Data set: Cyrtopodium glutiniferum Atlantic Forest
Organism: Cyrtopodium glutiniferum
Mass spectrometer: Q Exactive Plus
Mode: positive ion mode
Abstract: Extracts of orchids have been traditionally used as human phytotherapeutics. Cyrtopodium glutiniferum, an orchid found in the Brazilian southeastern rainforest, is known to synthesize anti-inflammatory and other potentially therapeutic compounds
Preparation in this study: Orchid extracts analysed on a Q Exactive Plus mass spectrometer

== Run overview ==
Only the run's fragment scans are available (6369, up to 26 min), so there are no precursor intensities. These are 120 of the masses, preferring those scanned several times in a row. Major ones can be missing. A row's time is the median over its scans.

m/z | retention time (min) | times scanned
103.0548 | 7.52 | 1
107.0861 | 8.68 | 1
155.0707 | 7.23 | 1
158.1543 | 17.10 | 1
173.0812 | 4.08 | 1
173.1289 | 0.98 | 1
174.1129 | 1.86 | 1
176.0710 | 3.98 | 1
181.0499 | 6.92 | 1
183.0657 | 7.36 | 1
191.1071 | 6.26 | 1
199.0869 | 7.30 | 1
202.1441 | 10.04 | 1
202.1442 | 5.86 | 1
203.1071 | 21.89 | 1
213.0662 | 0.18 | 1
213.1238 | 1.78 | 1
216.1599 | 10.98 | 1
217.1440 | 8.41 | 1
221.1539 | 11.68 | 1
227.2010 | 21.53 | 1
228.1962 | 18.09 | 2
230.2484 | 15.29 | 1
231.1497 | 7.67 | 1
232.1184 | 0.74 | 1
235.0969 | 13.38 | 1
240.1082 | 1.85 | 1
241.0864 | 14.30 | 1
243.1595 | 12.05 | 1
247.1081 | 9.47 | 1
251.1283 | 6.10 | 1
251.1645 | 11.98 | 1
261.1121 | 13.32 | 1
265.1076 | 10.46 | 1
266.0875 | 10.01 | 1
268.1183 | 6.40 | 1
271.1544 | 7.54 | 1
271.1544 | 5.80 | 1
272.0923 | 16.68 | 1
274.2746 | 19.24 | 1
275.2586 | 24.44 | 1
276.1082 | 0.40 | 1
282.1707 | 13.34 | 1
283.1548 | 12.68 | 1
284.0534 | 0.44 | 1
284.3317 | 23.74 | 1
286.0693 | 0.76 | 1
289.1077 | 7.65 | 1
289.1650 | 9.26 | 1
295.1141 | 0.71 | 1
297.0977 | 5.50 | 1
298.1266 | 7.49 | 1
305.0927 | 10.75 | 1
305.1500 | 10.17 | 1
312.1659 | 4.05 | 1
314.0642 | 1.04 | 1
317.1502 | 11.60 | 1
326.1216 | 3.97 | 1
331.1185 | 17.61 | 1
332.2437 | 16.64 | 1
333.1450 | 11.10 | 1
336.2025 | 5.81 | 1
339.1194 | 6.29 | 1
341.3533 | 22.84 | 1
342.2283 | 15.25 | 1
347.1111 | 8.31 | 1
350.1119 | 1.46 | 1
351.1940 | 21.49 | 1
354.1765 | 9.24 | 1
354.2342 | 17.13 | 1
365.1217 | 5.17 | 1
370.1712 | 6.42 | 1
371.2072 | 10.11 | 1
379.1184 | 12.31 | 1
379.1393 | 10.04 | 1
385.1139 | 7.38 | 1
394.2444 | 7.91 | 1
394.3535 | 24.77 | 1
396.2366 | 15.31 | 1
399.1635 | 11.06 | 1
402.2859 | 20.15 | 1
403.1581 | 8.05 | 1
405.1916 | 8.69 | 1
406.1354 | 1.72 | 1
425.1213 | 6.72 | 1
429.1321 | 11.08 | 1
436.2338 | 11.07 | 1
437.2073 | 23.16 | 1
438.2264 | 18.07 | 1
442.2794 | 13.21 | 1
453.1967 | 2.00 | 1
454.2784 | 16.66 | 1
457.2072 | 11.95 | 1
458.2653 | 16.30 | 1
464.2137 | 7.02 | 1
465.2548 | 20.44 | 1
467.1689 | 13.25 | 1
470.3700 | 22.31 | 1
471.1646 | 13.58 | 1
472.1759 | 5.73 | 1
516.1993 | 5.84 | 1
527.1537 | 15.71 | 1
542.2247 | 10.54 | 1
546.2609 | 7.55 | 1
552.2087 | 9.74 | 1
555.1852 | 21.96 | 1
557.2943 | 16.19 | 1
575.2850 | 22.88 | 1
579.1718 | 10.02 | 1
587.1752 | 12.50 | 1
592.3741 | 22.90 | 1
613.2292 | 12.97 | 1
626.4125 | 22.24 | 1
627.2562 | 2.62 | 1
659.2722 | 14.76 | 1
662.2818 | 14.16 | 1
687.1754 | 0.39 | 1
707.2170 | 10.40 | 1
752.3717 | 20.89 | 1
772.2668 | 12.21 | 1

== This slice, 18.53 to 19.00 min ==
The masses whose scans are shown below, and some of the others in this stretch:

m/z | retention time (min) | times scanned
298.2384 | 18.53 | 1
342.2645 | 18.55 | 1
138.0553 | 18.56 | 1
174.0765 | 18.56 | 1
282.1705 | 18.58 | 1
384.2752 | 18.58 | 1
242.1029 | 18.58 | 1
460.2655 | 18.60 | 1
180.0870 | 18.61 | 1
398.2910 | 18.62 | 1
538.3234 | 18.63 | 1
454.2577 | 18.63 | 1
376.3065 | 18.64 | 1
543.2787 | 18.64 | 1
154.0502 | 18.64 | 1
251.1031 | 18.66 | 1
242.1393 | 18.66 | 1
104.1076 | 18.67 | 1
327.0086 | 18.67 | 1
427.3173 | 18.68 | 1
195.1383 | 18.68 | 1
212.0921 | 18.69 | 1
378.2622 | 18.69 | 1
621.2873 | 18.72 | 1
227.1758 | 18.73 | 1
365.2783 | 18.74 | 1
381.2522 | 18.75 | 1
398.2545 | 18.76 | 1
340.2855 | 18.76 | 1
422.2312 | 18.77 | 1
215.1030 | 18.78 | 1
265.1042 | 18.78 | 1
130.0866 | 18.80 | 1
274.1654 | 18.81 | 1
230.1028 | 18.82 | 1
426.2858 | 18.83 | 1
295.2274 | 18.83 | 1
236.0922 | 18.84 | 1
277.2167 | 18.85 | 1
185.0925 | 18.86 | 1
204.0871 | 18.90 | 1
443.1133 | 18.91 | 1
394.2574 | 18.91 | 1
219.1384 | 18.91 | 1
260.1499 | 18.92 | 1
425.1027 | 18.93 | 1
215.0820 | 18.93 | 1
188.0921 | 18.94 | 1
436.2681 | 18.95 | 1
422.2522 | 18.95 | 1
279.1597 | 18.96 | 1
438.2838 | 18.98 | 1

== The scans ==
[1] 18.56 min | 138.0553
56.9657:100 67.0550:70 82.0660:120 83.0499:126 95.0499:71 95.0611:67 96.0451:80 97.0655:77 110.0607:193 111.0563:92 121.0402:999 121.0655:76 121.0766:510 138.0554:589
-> Mass differences fit CO to 110.0607. Peaks explained: 110.0607 C6H8NO+, 96.0451 C5H6NO+, 95.0499 C6H7O+, 83.0499 C5H7O+, 82.0660 C5H8N+, 67.0550 C5H7+. Best ion formula, uncertain: C7H8NO2+. Some main peaks are unassigned, so the spectrum may be mixed.

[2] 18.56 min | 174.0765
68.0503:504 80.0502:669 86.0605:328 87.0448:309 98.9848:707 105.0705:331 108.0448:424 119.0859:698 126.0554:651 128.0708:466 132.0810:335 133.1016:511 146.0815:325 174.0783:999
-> Mass differences fit CO to 146.0815, CH2O2 to 128.0708. Peaks explained: 126.0554 C6H8NO2+, 80.0502 C5H6N+, 68.0503 C4H6N+. Best ion formula, uncertain: C7H12NO4+. (p = 0.76)

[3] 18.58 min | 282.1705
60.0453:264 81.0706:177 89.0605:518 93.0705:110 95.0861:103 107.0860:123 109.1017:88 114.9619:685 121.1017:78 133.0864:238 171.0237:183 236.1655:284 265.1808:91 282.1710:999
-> Mass differences fit CH2O2 to 236.1655. Assigned ions: 236.1655 C14H22NO2+, 81.0706 C6H9+, 60.0453 C2H6NO+. The ion is C15H24NO4+. (p = 0.99)

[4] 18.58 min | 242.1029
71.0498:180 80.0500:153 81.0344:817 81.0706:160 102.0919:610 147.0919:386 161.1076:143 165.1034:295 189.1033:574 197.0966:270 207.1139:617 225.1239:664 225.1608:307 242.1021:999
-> Mass differences fit C6H10O5 to 80.0500. Small ions: 165.1034 C9H13N2O+, 102.0919 C5H12NO+, 81.0706 C6H9+, 81.0344 C5H5O+, 71.0498 C4H7O+. Formula: undetermined. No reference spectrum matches.

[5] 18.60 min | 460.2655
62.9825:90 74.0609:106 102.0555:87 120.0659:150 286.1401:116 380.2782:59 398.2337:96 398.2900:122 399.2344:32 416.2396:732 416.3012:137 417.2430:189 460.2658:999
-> Small ions: 120.0659 C4H10NO3+, 102.0555 C4H8NO2+. Formula: undetermined. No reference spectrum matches.

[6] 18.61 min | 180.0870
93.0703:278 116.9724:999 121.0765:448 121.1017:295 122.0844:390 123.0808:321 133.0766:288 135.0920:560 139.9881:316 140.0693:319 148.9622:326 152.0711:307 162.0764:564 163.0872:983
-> Mass differences fit H2O to 162.0764. Likely formula C6H13NO5 ([M+H]+, ion C6H14NO5+). Some main peaks are unassigned, so the spectrum may be mixed.

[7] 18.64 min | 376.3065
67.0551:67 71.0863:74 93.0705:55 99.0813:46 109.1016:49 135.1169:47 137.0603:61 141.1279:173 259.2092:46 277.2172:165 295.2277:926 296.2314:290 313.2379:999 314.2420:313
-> Fragment formulas: 295.2277 C18H31O3+, 277.2172 C18H29O2+, 141.1279 C9H17O+, 137.0603 C8H9O2+, 71.0863 C5H11+, 67.0551 C5H7+. Likely formula C20H38O5 ([M+NH4]+, ion C20H42NO5+).

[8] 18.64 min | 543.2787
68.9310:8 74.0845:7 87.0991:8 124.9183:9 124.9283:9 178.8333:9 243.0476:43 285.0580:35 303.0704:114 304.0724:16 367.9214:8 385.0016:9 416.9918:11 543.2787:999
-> Likely formula C25H44O11 ([M+Na]+, ion C25H44NaO11+). This ion alone may not settle the call. (p = 0.93)

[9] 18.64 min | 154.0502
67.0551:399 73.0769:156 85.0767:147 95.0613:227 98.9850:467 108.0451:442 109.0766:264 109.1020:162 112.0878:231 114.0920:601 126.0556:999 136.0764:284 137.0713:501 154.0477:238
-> Mass differences fit CO to 126.0556, CH2O2 to 108.0451. Assigned product ions: 126.0556 C6H8NO2+, 108.0451 C6H6NO+, 67.0551 C5H7+. Likely formula C7H7NO3 ([M+H]+, ion C7H8NO3+). Some main peaks are unassigned, so the spectrum may be mixed.

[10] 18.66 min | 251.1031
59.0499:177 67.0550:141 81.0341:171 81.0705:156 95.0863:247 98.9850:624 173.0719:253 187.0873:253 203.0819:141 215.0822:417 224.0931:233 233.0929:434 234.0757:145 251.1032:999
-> Mass differences fit H2O to 233.0929, HCN to 224.0931, 2 H2O to 215.0822, CH2O2 + H2O to 187.0873. Assigned product ions: 233.0929 C12H13N2O3+, 215.0822 C12H11N2O2+, 173.0719 C10H9N2O+. Best ion formula, uncertain: C12H15N2O4+. (p = 0.55).
Candidates for C12H14N2O4 [M+H]+, with the chance of each: 2-(furan-2-yl)-5-(2S,3S,4-trihydroxybutyl)pyrazine, OCC(O)C(O)Cc1cnc(-c2ccco2)cn1 0.10; 2-(furan-2-yl)-6-(2S,3S,4-trihydroxybutyl)pyrazine, OCC(O)C(O)Cc1cncc(-c2ccco2)n1 0.10; something else 0.80

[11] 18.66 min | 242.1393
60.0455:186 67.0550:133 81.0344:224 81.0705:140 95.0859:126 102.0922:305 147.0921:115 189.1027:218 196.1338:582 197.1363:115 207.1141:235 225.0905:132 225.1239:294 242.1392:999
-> Fragments: 196.1338 C11H18NO2+, 102.0922 C5H12NO+. The ion is C12H20NO4+. (p = 0.95)

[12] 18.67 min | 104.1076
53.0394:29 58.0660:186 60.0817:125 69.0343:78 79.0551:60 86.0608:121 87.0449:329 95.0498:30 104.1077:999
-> Mass differences fit C2H6O to 58.0660. Peaks explained: 60.0817 C3H10N+, 58.0660 C3H8N+, 53.0394 C4H5+. The ion is C5H14NO+.

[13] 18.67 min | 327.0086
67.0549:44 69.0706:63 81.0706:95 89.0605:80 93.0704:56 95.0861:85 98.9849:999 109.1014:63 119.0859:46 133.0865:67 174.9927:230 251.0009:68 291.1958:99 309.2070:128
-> Fragments: 95.0861 C7H11+, 81.0706 C6H9+. Likely formula C9H18Cl3O4P ([M+H]+, ion C9H19Cl3O4P+).

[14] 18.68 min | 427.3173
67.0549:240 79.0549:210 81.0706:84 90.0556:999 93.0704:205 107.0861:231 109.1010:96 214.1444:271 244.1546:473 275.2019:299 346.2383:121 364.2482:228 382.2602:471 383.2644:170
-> Mass differences fit C2H7N to 382.2602. Fragment formulas: 382.2602 C21H36NO5+, 214.1444 C11H20NO3+, 107.0861 C8H11+, 90.0556 C3H8NO2+, 79.0549 C6H7+, 67.0549 C5H7+. Likely formula C23H39NO5 ([M+NH4]+, ion C23H43N2O5+). (p = 0.80)

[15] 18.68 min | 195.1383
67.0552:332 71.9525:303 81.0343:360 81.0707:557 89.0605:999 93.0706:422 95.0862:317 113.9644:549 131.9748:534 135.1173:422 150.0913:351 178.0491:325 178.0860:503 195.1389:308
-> Mass differences fit C2H4O2 to 135.1173. Assigned ions: 135.1173 C10H15+, 93.0706 C7H9+, 81.0707 C6H9+. Likely formula C12H18O2 ([M+H]+, ion C12H19O2+). (p = 0.82)

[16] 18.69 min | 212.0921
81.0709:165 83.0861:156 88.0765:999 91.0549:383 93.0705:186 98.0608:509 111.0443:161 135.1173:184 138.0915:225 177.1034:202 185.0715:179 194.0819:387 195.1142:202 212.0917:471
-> Assigned ions: 194.0819 C10H12NO3+, 98.0608 C5H8NO+, 91.0549 C7H7+, 88.0765 C4H10NO+. The ion is C10H14NO4+. (p = 0.99)

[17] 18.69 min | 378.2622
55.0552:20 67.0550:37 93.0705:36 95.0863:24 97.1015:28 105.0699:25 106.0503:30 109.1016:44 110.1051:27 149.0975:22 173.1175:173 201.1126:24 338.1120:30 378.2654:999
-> The ion is C20H37NNaO4+. This ion alone may not settle the call. (p = 0.92)

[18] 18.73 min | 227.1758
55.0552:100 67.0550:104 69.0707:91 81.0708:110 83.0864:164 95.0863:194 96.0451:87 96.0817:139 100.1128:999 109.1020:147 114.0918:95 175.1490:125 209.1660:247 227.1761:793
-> Peaks explained: 209.1660 C12H21N2O+, 109.1020 C8H13+, 100.1128 C6H14N+, 96.0817 C6H10N+, 95.0863 C7H11+, 83.0864 C6H11+. The ion is C12H23N2O2+. (p = 0.97)

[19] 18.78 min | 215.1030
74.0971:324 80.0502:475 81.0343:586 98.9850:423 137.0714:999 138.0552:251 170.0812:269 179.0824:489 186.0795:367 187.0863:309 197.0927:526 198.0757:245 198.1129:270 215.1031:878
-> Fragment formulas: 197.0927 C9H13N2O3+, 179.0824 C9H11N2O2+, 137.0714 C7H9N2O+, 81.0343 C5H5O+. Likely formula C9H14N2O4 ([M+H]+, ion C9H15N2O4+). (p = 0.98). Class: Diazines.
Candidates for C9H14N2O4 [M+H]+, with the chance of each: 1-(5-methylpyrazin-2-yl)butane-1,2,3,4-tetrol, Cc1cnc(C(O)C(O)C(O)CO)cn1 0.07; 1-(6-methylpyrazin-2-yl)butane-1,2,3,4-tetrol, Cc1cncc(C(O)C(O)C(O)CO)n1 0.07; something else 0.86

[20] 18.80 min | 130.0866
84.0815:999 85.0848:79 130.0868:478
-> Likely formula C6H11NO2 ([M+H]+, ion C6H12NO2+). (p = 0.95). Class: Carboxylic acids and derivatives.
Candidates for C6H11NO2 [M+H]+, with the chance of each: Pipecolic acid, O=C(O)C1CCCCN1 0.30; something else 0.70

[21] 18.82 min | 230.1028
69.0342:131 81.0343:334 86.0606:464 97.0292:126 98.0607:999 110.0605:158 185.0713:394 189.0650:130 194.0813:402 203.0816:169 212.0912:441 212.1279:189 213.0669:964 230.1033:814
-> Assigned ions: 194.0813 C10H12NO3+, 98.0607 C5H8NO+, 86.0606 C4H8NO+, 81.0343 C5H5O+. The ion is C10H16NO5+. (p = 0.99)

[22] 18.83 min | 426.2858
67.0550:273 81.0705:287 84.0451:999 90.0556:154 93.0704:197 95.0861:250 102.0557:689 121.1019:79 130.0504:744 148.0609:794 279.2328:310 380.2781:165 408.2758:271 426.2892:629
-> Mass differences fit H2O to 408.2758. Fragments: 148.0609 C5H10NO4+, 84.0451 C4H6NO+. Likely formula C23H39NO6 ([M+H]+, ion C23H40NO6+). (p = 0.84) Class: Carboxylic acids and derivatives.

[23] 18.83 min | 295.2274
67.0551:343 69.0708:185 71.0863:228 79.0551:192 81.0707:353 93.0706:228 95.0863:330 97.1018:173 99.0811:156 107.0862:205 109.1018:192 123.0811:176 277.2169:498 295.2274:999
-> Peaks explained: 277.2169 C18H29O2+, 81.0707 C6H9+. The ion is C18H31O3+. (p = 1.00)

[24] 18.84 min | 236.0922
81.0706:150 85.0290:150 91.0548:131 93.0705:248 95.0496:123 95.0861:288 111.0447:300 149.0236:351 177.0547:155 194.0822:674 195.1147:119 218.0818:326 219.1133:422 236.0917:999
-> Fragments: 218.0818 C12H12NO3+, 194.0822 C10H12NO3+, 149.0236 C8H5O3+. The ion is C12H14NO4+. (p = 0.99)

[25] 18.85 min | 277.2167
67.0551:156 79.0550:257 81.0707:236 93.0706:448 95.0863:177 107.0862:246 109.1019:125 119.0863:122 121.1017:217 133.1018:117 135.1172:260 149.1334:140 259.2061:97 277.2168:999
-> Peaks explained: 135.1172 C10H15+, 93.0706 C7H9+, 79.0550 C6H7+. The ion is C18H29O2+. (p = 1.00)

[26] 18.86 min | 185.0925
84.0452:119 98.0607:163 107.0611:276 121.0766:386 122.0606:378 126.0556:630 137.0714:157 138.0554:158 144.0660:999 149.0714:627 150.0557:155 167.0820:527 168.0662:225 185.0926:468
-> Peaks explained: 167.0820 C8H11N2O2+, 149.0714 C8H9N2O+, 144.0660 C6H10NO3+, 126.0556 C6H8NO2+. The ion is C8H13N2O3+. (p = 0.99)

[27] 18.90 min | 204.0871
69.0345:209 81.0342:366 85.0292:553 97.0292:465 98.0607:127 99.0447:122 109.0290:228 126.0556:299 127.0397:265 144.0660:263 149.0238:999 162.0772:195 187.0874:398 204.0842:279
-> Mass differences fit C2H2O to 162.0772, C2H4O2 to 144.0660. Assigned ions: 97.0292 C5H5O2+, 85.0292 C4H5O2+. The ion is C8H14NO5+. (p = 0.99)

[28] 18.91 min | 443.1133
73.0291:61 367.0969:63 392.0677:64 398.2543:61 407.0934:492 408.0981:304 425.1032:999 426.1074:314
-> Mass differences fit H2O to 425.1032, 2 H2O to 407.0934. Assigned product ions: 425.1032 C26H17O6+, 407.0934 C26H15O5+. Likely formula C26H18O7 ([M+H]+, ion C26H19O7+). (p = 0.77)

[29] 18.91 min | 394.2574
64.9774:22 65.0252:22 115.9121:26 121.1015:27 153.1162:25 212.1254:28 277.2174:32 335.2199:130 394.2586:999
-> Best ion formula, uncertain: C20H37NNaO5+. This ion alone may not settle the call.

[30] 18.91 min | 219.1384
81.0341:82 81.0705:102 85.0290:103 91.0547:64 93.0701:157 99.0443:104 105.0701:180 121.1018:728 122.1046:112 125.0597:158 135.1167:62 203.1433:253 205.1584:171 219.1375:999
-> Small ions: 121.1018 C9H13+, 105.0701 C8H9+, 99.0443 C5H7O2+, 93.0701 C7H9+, 85.0290 C4H5O2+. Formula: undetermined. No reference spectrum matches.

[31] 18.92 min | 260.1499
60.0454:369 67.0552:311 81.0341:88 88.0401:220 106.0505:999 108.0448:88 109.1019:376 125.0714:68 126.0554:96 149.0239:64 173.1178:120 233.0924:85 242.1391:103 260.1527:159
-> Assigned ions: 109.1019 C8H13+, 106.0505 C3H8NO3+. Likely formula C12H21NO5 ([M+H]+, ion C12H22NO5+). (p = 0.98)

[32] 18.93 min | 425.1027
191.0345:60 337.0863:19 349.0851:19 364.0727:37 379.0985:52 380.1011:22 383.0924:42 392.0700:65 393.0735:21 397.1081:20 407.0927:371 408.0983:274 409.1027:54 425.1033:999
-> Comes out with scan 28, and together they fit one molecule, C26H18O7, as [M+H]+ there and [M+H-H2O]+ here. The ion is then C26H17O6+.

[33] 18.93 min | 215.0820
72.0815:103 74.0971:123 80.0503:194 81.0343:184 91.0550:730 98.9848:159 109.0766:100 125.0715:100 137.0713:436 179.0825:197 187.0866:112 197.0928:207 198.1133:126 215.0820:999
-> Mass differences fit CO to 187.0866. Assigned product ions: 187.0866 C11H11N2O+, 91.0550 C7H7+, 81.0343 C5H5O+, 80.0503 C5H6N+. The ion is C12H11N2O2+.

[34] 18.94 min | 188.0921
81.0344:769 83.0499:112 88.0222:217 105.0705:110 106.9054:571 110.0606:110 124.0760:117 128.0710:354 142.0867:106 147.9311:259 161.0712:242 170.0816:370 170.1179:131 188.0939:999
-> Peaks explained: 170.0816 C8H12NO3+, 128.0710 C6H10NO2+, 124.0760 C7H10NO+, 110.0606 C6H8NO+, 83.0499 C5H7O+, 81.0344 C5H5O+. The ion is C8H14NO4+. (p = 0.98)

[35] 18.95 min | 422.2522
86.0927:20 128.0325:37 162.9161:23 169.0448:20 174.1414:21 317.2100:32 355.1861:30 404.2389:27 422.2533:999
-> Peaks explained: 317.2100 C18H30NaO3+, 128.0325 C3H7NNaO3+. Likely formula C21H37NO6 ([M+Na]+, ion C21H37NNaO6+).

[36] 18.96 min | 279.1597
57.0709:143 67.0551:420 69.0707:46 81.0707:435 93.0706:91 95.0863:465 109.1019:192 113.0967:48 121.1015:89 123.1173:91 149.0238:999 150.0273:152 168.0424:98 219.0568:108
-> Fragments: 149.0238 C8H5O3+, 95.0863 C7H11+. Likely formula C16H22O4 ([M+H]+, ion C16H23O4+). (p = 0.97) Class: Benzene and substituted derivatives.

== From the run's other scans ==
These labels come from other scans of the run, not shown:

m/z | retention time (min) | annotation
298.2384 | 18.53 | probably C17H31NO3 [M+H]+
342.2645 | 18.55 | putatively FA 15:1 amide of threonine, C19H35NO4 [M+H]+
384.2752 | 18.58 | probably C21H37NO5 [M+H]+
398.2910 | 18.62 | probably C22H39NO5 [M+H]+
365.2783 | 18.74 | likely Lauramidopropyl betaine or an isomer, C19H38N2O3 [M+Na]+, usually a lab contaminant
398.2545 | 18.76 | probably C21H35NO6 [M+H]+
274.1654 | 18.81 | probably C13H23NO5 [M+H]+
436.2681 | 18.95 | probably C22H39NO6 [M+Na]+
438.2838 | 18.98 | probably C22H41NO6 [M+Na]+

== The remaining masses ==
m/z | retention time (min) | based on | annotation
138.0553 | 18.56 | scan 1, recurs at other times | tentatively C7H8NO2+ (the spectrum may be mixed) (perhaps background, or a peak's tail)
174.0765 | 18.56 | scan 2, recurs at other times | tentatively C7H12NO4+ (perhaps background, or a peak's tail)
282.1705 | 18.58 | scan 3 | C15H24NO4+
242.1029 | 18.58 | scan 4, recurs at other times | unknown (perhaps background, or a peak's tail)
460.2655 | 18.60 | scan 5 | unknown
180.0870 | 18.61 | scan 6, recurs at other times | probably C6H13NO5 [M+H]+ (the spectrum may be mixed) (perhaps background, or a peak's tail)
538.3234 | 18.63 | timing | probably [M+NH4]+ of the molecule that gives 543.2787 (C25H44O11)
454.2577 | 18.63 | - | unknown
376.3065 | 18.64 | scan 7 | probably C20H38O5 [M+NH4]+
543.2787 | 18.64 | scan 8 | probably C25H44O11 [M+Na]+
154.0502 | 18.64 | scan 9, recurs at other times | probably C7H7NO3 [M+H]+ (the spectrum may be mixed) (perhaps background, or a peak's tail)
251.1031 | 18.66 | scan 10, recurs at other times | tentatively C12H15N2O4+ (perhaps background, or a peak's tail)
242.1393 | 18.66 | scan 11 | C12H20NO4+
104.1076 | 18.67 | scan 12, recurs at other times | probably C5H14NO+ (perhaps background, or a peak's tail)
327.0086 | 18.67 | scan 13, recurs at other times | probably C9H18Cl3O4P [M+H]+ (perhaps background, or a peak's tail)
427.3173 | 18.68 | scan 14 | probably C23H39NO5 [M+NH4]+
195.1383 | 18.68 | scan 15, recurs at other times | probably C12H18O2 [M+H]+ (perhaps background, or a peak's tail)
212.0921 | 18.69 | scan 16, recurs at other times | C10H14NO4+ (perhaps background, or a peak's tail)
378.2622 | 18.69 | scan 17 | probably C20H37NNaO4+
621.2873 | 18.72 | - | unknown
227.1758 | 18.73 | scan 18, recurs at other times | C12H23N2O2+ (perhaps background, or a peak's tail)
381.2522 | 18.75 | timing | probably [M+K]+ of the molecule that gives 365.2783 (likely Lauramidopropyl betaine or an isomer), usually a lab contaminant
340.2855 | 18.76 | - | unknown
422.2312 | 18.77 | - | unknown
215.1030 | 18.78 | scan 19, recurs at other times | probably C9H14N2O4 [M+H]+ (perhaps background, or a peak's tail)
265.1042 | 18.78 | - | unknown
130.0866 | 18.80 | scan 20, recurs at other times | probably C6H11NO2 [M+H]+ (perhaps background, or a peak's tail)
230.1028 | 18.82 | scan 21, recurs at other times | C10H16NO5+ (perhaps background, or a peak's tail)
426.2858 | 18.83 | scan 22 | probably C23H39NO6 [M+H]+
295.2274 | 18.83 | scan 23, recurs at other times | C18H31O3+ (perhaps background, or a peak's tail)
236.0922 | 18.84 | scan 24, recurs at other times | C12H14NO4+ (perhaps background, or a peak's tail)
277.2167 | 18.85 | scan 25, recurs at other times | C18H29O2+ (perhaps background, or a peak's tail)
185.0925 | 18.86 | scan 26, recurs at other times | C8H13N2O3+ (perhaps background, or a peak's tail)
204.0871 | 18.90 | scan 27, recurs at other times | C8H14NO5+ (perhaps background, or a peak's tail)
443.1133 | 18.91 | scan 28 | probably C26H18O7 [M+H]+
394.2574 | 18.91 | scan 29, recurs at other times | tentatively C20H37NNaO5+ (perhaps background, or a peak's tail)
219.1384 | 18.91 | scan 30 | unknown
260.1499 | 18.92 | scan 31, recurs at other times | probably C12H21NO5 [M+H]+ (perhaps background, or a peak's tail)
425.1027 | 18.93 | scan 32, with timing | probably [M+H-H2O]+ of the molecule that gives 443.1133 (C26H18O7)
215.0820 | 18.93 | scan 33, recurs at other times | probably C12H11N2O2+ (perhaps background, or a peak's tail)
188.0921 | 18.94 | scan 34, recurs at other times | C8H14NO4+ (perhaps background, or a peak's tail)
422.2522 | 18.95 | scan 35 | probably C21H37NO6 [M+Na]+
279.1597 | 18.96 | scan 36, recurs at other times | probably C16H22O4 [M+H]+ (perhaps background, or a peak's tail)

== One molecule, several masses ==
- At 18.64 min, 2 masses probably come from one molecule, C25H44O11: 543.2787 [M+Na]+ and 538.3234 [M+NH4]+.
- At 18.74 min, 2 masses probably come from one molecule, likely Lauramidopropyl betaine or an isomer (C19H38N2O3), usually a lab contaminant: 365.2783 [M+Na]+ and 381.2522 [M+K]+.
- At 18.91 min, 2 masses probably come from one molecule, C26H18O7: 443.1133 [M+H]+ and 425.1027 [M+H-H2O]+.